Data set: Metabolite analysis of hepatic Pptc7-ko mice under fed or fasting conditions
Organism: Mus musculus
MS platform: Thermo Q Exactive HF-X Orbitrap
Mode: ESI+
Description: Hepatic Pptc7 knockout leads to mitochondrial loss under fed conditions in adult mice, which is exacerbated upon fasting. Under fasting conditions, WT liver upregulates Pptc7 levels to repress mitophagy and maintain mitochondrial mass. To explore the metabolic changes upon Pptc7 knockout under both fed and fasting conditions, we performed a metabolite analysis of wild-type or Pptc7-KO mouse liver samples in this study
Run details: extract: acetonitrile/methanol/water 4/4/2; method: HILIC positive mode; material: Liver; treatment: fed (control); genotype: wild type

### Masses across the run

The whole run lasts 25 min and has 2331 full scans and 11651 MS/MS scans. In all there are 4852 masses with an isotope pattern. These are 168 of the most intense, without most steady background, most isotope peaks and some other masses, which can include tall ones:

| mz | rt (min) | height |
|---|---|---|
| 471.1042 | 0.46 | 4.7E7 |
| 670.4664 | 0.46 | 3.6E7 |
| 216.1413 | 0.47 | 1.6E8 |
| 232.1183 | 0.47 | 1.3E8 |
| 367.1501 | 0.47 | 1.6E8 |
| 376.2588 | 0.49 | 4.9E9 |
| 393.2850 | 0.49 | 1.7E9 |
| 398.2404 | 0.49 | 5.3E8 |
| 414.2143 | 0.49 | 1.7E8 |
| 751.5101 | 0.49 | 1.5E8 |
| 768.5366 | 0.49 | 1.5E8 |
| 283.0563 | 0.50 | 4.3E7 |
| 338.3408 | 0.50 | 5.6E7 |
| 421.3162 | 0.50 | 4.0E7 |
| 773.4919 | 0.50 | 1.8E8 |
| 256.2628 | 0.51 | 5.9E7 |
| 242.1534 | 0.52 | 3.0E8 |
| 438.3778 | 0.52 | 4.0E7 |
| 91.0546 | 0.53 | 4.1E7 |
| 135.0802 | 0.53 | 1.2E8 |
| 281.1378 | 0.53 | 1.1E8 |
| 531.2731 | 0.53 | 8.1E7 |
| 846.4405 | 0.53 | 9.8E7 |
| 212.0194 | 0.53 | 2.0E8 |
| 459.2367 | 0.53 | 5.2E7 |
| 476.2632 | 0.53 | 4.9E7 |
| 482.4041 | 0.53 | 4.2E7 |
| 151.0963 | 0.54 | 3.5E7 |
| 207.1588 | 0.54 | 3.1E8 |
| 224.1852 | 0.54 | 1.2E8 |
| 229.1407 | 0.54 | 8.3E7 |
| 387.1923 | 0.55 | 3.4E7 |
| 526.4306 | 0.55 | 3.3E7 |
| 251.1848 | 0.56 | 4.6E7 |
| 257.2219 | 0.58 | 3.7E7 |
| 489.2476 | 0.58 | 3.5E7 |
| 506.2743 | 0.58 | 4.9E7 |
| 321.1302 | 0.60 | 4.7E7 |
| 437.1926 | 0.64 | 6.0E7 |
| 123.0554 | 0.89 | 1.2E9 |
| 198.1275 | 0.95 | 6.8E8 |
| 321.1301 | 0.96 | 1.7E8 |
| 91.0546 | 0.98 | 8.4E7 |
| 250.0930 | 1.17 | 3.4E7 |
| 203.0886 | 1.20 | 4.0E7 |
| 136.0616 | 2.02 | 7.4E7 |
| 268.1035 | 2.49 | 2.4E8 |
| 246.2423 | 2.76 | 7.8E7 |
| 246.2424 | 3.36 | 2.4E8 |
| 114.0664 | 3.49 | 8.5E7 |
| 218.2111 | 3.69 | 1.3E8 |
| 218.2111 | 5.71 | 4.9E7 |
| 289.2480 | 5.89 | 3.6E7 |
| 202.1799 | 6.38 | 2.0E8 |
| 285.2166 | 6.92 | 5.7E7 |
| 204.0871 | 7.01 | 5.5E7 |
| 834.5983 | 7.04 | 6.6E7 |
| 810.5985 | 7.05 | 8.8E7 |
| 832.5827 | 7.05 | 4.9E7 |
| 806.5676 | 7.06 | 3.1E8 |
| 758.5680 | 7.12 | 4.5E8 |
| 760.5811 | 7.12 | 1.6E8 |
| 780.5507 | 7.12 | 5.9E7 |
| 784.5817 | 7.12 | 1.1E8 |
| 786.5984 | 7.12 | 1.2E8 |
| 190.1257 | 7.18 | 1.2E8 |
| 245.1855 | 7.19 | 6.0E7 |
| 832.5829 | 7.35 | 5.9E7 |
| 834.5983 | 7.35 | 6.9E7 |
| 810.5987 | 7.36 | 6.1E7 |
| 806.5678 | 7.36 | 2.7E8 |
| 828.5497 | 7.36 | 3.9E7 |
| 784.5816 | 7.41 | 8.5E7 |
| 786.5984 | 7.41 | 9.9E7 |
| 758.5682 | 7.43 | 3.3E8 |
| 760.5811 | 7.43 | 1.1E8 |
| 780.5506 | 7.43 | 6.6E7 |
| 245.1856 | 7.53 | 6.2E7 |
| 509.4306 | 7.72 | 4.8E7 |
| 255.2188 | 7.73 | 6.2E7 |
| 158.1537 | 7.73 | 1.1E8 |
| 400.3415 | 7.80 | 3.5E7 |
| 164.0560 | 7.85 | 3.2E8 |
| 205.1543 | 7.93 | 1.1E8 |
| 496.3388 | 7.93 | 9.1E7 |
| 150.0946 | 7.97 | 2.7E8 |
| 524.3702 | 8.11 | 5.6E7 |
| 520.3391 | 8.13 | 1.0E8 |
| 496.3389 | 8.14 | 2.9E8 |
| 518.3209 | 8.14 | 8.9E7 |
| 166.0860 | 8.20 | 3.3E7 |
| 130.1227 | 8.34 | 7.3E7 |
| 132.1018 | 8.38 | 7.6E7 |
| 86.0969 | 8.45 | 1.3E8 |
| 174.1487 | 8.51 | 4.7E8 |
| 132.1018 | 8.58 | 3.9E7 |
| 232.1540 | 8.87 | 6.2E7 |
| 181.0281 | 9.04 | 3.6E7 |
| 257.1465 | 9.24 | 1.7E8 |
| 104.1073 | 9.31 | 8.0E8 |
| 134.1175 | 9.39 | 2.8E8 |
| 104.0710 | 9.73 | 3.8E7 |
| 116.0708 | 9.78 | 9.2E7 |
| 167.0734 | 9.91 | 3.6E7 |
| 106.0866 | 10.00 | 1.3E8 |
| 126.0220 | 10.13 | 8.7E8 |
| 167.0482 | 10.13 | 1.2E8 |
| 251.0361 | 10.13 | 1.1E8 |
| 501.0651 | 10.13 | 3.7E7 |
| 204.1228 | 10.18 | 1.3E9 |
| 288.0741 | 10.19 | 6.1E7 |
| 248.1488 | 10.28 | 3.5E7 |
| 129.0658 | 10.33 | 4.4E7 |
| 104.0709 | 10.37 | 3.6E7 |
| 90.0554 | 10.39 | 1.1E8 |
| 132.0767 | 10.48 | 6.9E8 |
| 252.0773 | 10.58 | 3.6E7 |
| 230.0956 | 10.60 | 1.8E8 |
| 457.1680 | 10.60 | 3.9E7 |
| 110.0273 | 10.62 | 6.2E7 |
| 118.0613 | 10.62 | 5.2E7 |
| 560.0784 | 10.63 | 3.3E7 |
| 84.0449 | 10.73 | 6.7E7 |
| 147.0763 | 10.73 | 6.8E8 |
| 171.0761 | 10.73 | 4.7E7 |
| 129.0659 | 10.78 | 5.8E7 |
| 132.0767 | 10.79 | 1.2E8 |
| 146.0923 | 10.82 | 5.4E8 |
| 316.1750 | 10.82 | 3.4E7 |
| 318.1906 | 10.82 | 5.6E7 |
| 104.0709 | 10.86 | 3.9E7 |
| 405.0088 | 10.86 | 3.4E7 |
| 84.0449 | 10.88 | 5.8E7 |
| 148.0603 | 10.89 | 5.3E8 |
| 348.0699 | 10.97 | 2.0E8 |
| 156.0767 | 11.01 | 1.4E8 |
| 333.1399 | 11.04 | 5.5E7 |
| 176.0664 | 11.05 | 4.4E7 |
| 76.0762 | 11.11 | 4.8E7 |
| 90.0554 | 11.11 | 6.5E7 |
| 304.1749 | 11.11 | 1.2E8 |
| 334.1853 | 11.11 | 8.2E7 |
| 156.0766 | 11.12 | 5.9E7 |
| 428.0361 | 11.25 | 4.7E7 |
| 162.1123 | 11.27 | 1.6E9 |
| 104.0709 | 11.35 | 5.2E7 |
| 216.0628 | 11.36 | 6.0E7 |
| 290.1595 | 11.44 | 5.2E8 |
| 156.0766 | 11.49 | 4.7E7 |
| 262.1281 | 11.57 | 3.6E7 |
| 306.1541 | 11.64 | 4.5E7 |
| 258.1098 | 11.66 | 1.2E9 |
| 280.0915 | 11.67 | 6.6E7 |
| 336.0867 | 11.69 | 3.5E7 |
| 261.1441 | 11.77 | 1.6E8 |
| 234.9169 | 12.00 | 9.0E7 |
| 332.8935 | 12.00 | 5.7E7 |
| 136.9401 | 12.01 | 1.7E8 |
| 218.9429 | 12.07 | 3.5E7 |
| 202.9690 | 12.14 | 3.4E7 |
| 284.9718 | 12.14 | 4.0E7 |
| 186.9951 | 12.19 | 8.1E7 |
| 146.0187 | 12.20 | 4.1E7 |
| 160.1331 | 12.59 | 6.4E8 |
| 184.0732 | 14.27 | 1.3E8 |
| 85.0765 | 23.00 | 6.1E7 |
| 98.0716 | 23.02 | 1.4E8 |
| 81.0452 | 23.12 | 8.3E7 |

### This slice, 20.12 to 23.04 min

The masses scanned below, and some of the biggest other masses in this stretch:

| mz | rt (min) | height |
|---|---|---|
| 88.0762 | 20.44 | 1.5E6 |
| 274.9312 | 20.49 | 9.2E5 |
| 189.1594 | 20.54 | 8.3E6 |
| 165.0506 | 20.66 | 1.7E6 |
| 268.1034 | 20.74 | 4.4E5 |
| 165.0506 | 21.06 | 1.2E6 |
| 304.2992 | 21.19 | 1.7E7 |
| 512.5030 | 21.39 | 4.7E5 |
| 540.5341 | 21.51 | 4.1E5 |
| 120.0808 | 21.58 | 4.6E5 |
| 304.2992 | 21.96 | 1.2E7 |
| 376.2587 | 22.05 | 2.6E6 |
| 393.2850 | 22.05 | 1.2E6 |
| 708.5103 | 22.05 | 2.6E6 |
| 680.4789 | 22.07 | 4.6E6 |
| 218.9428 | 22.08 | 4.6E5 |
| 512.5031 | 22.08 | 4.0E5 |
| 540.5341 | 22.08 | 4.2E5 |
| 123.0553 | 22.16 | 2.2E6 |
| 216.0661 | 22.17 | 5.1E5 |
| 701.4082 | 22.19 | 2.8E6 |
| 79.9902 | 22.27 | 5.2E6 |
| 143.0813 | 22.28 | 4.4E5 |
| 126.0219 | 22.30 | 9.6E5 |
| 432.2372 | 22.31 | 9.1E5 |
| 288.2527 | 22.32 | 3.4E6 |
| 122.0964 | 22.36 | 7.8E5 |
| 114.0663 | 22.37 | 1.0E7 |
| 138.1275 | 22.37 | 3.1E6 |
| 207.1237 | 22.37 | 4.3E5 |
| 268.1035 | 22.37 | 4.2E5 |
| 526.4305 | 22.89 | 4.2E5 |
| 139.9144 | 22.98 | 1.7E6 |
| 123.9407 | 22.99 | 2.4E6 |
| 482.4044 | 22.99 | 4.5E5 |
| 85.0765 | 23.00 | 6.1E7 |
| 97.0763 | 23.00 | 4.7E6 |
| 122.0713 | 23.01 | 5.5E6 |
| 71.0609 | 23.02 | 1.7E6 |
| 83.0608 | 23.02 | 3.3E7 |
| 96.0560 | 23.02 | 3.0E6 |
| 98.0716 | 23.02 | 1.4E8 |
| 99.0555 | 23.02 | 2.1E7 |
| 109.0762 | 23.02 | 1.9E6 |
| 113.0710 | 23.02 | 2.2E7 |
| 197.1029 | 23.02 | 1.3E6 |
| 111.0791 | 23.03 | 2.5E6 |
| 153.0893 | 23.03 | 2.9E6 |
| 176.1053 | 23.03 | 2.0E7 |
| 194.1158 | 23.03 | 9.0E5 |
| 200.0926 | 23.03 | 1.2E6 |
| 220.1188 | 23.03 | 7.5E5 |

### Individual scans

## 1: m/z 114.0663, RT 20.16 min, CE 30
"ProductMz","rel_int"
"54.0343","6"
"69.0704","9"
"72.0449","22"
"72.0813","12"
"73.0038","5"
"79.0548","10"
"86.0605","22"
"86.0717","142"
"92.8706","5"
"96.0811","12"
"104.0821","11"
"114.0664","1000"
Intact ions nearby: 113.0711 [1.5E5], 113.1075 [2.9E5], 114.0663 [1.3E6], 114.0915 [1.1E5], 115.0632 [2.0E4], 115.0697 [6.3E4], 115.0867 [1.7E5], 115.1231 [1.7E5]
[M+H]+ of C4H7N3O; a weak lead is Creatinine, CN1CC(=O)NC1=N or something close to it. Class: Carboxylic acids and derivatives.
Ranked candidates:
Creatinine, CN1CC(=O)NC1=N as [M+H]+ 0.37
Creatine, CN(CC(=O)O)C(=N)N as [M+H-H2O]+ 0.07
none of these 0.56
Peak assignments:
54.0343 = C3H4N+ loss of CH4N2O
72.0449 = C3H6NO+ loss of CH2N2
86.0717 = C3H8N3+ loss of CO
114.0664 = C4H8N3O+ (precursor)

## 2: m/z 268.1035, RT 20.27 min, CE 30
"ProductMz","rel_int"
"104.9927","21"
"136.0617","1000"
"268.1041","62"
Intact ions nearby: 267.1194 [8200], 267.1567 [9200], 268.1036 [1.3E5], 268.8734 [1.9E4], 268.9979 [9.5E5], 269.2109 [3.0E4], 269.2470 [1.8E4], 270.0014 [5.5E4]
Ion formula C10H14N5O4+; adduct and structure open.
Ranked candidates for C10H13N5O4 [M+H]+:
2-(hydroxymethyl)-5-(2-imino-1H-purin-9-yl)oxolane-3,4-diol, N=c1nc2c(c[nH]1)ncn2C1OC(CO)C(O)C1O 0.12
Adenosine, Nc1ncnc2c1ncn2C1OC(CO)C(O)C1O 0.08
2-(6-aminopurin-9-yl)-5-methoxyoxolane-3,4-diol, COC1OC(n2cnc3c(N)ncnc32)C(O)C1O 0.04
none of these 0.76
Peak assignments:
136.0617 = C5H6N5+ loss of C5H8O4
268.1041 = C10H14N5O4+ (precursor)

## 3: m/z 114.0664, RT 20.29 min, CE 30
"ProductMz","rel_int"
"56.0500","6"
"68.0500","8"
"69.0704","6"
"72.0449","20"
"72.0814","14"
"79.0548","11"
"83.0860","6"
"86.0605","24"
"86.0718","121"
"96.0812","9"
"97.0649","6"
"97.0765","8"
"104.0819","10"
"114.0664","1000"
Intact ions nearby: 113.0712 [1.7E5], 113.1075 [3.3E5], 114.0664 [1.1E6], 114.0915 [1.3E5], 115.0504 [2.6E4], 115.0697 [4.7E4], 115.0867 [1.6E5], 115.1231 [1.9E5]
[M+H]+ of C4H7N3O; a weak lead is Creatinine, CN1CC(=O)NC1=N or something close to it. Class: Carboxylic acids and derivatives.
Ranked candidates:
Creatinine, CN1CC(=O)NC1=N as [M+H]+ 0.37
Creatine, CN(CC(=O)O)C(=N)N as [M+H-H2O]+ 0.07
none of these 0.56
Peak assignments:
56.0500 = C3H6N+ loss of CH2N2O
72.0449 = C3H6NO+ loss of CH2N2
86.0718 = C3H8N3+ loss of CO
114.0664 = C4H8N3O+ (precursor)

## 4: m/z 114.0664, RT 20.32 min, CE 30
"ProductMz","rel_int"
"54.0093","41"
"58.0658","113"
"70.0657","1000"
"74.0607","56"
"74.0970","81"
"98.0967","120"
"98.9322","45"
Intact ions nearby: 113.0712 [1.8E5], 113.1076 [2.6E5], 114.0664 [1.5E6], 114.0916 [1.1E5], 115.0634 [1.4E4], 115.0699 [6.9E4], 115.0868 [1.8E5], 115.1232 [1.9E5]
Ion formula C4H8N3O+; adduct and structure open. A better scan would help confirm this.

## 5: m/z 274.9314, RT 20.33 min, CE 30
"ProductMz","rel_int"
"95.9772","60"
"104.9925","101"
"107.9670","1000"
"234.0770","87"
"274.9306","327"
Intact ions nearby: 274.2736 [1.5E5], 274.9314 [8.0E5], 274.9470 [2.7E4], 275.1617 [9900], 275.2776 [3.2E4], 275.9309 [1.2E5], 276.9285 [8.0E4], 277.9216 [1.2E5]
Reads as inorganic or metal-containing ion. A better scan would help confirm this.

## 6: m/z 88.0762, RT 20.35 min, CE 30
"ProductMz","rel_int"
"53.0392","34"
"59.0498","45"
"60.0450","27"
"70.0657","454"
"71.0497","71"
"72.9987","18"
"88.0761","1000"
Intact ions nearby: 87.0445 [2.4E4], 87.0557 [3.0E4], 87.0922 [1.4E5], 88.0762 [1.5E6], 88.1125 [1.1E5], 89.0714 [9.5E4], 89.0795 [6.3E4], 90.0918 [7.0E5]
Ion C4H10NO+, likely [M+H]+ of C4H9NO; structure open.
Ranked candidates for C4H9NO [M+H]+:
3-aminobut-3-en-2-ol, C=C(N)C(C)O 0.12
1-aminobut-3-en-1-ol, C=CCC(N)O 0.04
2-methylazetidin-2-ol, CC1(O)CCN1 0.04
none of these 0.80
Peak assignments:
53.0392 = C4H5+ loss of H2O + NH3
59.0498 = C3H7O+ loss of CH3N
60.0450 = C2H6NO+ loss of C2H4
70.0657 = C4H8N+ loss of H2O
71.0497 = C4H7O+ loss of NH3
88.0761 = C4H10NO+ (precursor)

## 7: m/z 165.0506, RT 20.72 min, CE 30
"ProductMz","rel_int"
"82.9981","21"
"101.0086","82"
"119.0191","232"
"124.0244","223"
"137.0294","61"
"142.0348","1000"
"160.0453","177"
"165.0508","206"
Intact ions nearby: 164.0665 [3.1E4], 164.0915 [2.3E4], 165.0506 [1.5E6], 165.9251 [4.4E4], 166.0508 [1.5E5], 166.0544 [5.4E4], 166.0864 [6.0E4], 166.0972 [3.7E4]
Likely magnesium adduct ion: MgC6H9N2O2+.

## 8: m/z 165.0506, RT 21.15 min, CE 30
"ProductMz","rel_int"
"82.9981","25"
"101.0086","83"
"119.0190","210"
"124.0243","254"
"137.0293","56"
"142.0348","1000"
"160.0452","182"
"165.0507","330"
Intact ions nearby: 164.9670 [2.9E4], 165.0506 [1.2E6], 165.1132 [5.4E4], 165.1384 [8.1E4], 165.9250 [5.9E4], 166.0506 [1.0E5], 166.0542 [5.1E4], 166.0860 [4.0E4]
Likely magnesium adduct ion: MgC6H9N2O2+.

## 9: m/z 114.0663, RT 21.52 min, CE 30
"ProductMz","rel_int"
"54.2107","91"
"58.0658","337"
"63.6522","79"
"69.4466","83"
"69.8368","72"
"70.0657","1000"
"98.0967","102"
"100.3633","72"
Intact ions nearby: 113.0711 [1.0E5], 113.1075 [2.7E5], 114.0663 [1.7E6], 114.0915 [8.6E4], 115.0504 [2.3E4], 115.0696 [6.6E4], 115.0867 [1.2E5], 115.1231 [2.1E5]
Ion C4H8N3O+, likely [M+H]+ of C4H7N3O; structure open.

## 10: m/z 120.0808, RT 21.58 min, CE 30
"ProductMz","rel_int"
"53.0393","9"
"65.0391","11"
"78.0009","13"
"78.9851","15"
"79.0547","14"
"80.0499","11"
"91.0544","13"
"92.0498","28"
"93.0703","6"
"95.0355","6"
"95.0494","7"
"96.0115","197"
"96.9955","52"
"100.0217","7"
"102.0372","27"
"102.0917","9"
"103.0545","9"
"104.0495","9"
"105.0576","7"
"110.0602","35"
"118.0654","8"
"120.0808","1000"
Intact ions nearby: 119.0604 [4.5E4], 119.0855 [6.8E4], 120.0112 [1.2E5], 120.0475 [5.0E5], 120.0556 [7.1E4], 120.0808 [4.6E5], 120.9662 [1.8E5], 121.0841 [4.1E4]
Ion formula probably C8H10N+. The call may need more than this one scan. The spectrum may be mixed.

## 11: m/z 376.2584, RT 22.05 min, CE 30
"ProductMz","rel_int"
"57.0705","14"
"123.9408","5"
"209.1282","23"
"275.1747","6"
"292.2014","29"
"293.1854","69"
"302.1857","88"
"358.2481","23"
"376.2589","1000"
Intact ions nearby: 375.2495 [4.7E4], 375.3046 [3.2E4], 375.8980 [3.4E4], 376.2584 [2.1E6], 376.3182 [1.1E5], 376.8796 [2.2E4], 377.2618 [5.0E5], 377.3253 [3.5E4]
Likely CC(C)(C)C(=O)Nc1cc(NC(=O)C(C)(C)C)cc(NC(=O)C(C)(C)C)c1 (C21H33N3O3, [M+H]+). Class: Benzene and substituted derivatives.
Ranked candidates for C21H33N3O3 [M+H]+:
CC(C)(C)C(=O)Nc1cc(NC(=O)C(C)(C)C)cc(NC(=O)C(C)(C)C)c1 0.76
none of these 0.24
Peak assignments:
57.0705 = C4H9+ (piece *C(C)(C)C)
209.1282 = C11H17N2O2+ loss of C10H17NO
292.2014 = C16H26N3O2+ (piece *Nc1cc(NC(=O)C(C)(C)C)cc(NC(=O)C(C)(C)C)c1)
293.1854 = C16H25N2O3+ loss of C5H9N
302.1857 = C17H24N3O2+ loss of C4H10O
376.2589 = C21H34N3O3+ (precursor)

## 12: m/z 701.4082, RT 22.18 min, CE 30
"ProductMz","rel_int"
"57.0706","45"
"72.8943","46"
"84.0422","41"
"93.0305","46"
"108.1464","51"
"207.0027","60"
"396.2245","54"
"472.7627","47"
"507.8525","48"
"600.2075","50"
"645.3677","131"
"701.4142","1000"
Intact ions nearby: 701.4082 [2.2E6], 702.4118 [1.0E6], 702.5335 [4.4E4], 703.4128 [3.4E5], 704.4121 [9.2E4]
Ion formula C42H63KO4P+; adduct and structure open. Another ion of the same compound would help confirm this.

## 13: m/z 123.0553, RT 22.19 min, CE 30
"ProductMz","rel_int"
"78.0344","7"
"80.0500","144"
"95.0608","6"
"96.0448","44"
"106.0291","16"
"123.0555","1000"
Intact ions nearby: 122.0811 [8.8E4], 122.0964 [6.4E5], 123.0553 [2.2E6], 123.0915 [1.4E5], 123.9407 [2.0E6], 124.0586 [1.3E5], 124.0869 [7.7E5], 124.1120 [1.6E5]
Likely Nicotinamide, NC(=O)c1cccnc1 (C6H6N2O, [M+H]+). Class: Pyridines and derivatives.
Ranked candidates for C6H6N2O [M+H]+:
Nicotinamide, NC(=O)c1cccnc1 0.73
none of these 0.27
Peak assignments:
78.0344 = C5H4N+ loss of CH3NO
80.0500 = C5H6N+ loss of HNCO
95.0608 = C5H7N2+ loss of CO
96.0448 = C5H6NO+ loss of HCN
106.0291 = C6H4NO+ loss of NH3
123.0555 = C6H7N2O+ (precursor)

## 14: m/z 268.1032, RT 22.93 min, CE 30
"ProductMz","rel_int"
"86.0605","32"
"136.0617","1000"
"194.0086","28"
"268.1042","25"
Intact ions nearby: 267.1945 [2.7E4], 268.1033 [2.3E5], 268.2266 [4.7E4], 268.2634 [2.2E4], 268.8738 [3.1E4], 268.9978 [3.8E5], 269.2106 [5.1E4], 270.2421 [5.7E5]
Tentatively Adenosine, Nc1ncnc2c1ncn2C1OC(CO)C(O)C1O (C10H13N5O4, [M+H]+). Class: Purine nucleosides.
Ranked candidates for C10H13N5O4 [M+H]+:
Adenosine, Nc1ncnc2c1ncn2C1OC(CO)C(O)C1O 0.64
none of these 0.36
Peak assignments:
136.0617 = C5H6N5+ loss of C5H8O4
268.1042 = C10H14N5O4+ (precursor)

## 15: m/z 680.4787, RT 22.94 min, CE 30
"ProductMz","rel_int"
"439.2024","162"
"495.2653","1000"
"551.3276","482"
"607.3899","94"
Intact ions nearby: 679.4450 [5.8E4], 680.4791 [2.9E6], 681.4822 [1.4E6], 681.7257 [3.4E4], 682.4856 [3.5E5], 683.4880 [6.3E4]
[M+NH4]+ of C42H63O4P; a weak lead is Tris(2,4-di-tert-butylphenyl)phosphate, CC(C)(C)c1ccc(OP(=O)(Oc2ccc(C(C)(C)C)cc2C(C)(C)C)Oc2ccc(C(C)(C)C)cc2C(C)(C)C)c(C(C)(C)C)c1 or something close to it. Class: Organic phosphoric acids and derivatives.
Ranked candidates for C42H63O4P [M+NH4]+:
Tris(2,4-di-tert-butylphenyl)phosphate, CC(C)(C)c1ccc(OP(=O)(Oc2ccc(C(C)(C)C)cc2C(C)(C)C)Oc2ccc(C(C)(C)C)cc2C(C)(C)C)c(C(C)(C)C)c1 0.32
none of these 0.68
Peak assignments:
495.2653 = C30H40O4P+ loss of C12H27N
551.3276 = C34H48O4P+ loss of C8H19N

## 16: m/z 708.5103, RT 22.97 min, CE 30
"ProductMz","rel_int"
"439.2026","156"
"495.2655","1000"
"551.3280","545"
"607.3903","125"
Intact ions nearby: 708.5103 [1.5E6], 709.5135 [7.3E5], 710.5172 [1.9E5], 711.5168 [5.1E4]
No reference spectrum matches. Formula candidates: C44H71NO4P+ 0.31.

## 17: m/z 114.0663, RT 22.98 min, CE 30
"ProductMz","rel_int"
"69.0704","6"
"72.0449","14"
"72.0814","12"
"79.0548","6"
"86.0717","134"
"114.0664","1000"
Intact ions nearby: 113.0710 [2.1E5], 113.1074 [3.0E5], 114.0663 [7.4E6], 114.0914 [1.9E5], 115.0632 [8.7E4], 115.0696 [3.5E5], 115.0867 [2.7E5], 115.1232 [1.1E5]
Ion C4H8N3O+, likely [M+H]+ of C4H7N3O; structure open.
Ranked candidates for C4H7N3O [M+H]+:
Creatinine, Cn1cc(O)nc1N 0.16
none of these 0.84
Peak assignments:
72.0449 = C3H6NO+ loss of CH2N2
86.0717 = C3H8N3+ loss of CO
114.0664 = C4H8N3O+ (precursor)

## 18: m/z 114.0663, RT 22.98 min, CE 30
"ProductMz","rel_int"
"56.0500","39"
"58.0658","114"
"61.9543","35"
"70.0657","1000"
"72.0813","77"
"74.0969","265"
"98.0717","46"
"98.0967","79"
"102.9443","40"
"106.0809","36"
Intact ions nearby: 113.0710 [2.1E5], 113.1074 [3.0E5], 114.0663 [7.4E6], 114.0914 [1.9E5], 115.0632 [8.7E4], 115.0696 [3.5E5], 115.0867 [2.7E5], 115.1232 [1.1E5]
Ion formula probably C4H8N3O+. A better scan would help confirm this.

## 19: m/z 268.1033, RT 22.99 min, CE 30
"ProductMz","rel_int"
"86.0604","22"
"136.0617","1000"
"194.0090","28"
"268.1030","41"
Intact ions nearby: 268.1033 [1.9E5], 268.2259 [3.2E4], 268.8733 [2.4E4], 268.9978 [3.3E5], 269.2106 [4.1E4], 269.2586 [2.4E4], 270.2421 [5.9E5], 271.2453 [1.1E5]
Tentatively Adenosine, Nc1ncnc2c1ncn2C1OC(CO)C(O)C1O (C10H13N5O4, [M+H]+). Class: Purine nucleosides.
Ranked candidates for C10H13N5O4 [M+H]+:
Adenosine, Nc1ncnc2c1ncn2C1OC(CO)C(O)C1O 0.64
none of these 0.36
Peak assignments:
136.0617 = C5H6N5+ loss of C5H8O4
268.1030 = C10H14N5O4+ (precursor)

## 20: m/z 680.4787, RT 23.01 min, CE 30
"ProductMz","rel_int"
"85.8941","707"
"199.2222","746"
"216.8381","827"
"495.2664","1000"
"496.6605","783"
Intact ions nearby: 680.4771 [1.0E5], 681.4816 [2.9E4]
Ion formula C42H67NO4P+; adduct and structure open. Another ion of the same compound would help confirm this. Some main peaks are unassigned, so the spectrum may be mixed.

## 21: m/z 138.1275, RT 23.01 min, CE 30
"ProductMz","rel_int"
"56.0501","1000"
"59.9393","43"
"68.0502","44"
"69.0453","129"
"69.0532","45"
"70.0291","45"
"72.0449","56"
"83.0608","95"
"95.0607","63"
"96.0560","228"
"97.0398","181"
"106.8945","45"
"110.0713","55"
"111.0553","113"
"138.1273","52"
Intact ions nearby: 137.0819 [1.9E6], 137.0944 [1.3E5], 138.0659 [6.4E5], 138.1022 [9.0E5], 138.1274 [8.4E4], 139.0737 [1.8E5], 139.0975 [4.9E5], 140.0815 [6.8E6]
Ion formula probably C9H16N+. The spectrum may be mixed.
Peak assignments:
56.0501 = C3H6N+ loss of C6H10
68.0502 = C4H6N+ loss of C5H10
138.1273 = C9H16N+ (precursor)

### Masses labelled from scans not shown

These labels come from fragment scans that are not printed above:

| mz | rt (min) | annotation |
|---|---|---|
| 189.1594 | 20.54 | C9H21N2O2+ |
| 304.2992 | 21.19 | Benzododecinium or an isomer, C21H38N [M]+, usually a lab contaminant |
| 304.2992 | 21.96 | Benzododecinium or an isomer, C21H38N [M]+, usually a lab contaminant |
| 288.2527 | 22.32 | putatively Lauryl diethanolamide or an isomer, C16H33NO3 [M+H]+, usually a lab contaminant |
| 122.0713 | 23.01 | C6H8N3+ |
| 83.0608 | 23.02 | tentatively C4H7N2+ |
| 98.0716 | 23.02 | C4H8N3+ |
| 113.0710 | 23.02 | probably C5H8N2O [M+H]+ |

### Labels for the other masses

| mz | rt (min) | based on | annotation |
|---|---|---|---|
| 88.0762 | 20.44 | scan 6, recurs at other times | probably C4H9NO [M+H]+ (perhaps background, or a peak's tail) |
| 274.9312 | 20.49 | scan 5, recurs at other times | probably an inorganic or metal-containing ion (perhaps background, or a peak's tail) |
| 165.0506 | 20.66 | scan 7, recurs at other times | probably a magnesium adduct ion (perhaps background, or a peak's tail) |
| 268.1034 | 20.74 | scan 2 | C10H14N5O4+ |
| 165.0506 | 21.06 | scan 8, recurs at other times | probably a magnesium adduct ion (perhaps background, or a peak's tail) |
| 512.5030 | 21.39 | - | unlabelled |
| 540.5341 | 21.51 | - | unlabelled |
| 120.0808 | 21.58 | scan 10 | tentatively C8H10N+ (the spectrum may be mixed) |
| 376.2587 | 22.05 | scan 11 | likely CC(C)(C)C(=O)Nc1cc(NC(=O)C(C)(C)C)cc(NC(=O)C(C)(C)C)c1, C21H33N3O3 [M+H]+, usually a lab contaminant |
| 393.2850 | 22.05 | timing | probably [M+NH4]+ of the molecule that gives 376.2587 (C21H33N3O3), usually a lab contaminant |
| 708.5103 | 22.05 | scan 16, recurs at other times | unlabelled (perhaps background, or a peak's tail) |
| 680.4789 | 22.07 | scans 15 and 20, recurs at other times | tentatively Tris(2,4-di-tert-butylphenyl)phosphate or an isomer, C42H63O4P [M+NH4]+, usually a lab contaminant (perhaps background, or a peak's tail) |
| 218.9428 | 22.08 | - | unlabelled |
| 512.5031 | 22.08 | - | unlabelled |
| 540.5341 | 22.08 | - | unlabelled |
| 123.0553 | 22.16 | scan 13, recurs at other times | likely Nicotinamide, C6H6N2O [M+H]+ (perhaps background, or a peak's tail) |
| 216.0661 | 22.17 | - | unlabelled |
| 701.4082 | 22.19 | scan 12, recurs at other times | probably C42H63KO4P+ (perhaps background, or a peak's tail) |
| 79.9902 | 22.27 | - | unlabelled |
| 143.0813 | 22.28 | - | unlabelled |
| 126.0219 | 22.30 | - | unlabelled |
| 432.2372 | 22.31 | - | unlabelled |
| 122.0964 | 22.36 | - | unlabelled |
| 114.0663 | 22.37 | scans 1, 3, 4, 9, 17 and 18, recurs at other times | tentatively Creatinine or an isomer, C4H7N3O [M+H]+ (perhaps background, or a peak's tail) |
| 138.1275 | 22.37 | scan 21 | tentatively C9H16N+ (the spectrum may be mixed) |
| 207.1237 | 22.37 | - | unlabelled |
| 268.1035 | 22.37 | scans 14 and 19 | tentatively Adenosine, C10H13N5O4 [M+H]+ |
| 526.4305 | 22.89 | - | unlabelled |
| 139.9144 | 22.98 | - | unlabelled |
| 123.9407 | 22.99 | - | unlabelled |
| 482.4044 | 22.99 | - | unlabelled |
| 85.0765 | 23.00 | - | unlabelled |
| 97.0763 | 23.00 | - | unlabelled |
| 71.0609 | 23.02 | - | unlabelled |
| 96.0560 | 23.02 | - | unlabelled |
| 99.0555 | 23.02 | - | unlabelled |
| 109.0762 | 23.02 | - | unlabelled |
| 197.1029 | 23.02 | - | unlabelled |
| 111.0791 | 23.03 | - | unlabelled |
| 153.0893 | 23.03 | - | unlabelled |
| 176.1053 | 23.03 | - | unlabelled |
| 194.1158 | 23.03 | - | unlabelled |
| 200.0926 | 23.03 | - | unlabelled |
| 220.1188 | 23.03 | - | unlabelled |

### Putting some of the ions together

- At 22.05 min, 2 masses probably come from one molecule, likely CC(C)(C)C(=O)Nc1cc(NC(=O)C(C)(C)C)cc(NC(=O)C(C)(C)C)c1 (C21H33N3O3), usually a lab contaminant: 376.2587 [M+H]+ and 393.2850 [M+NH4]+.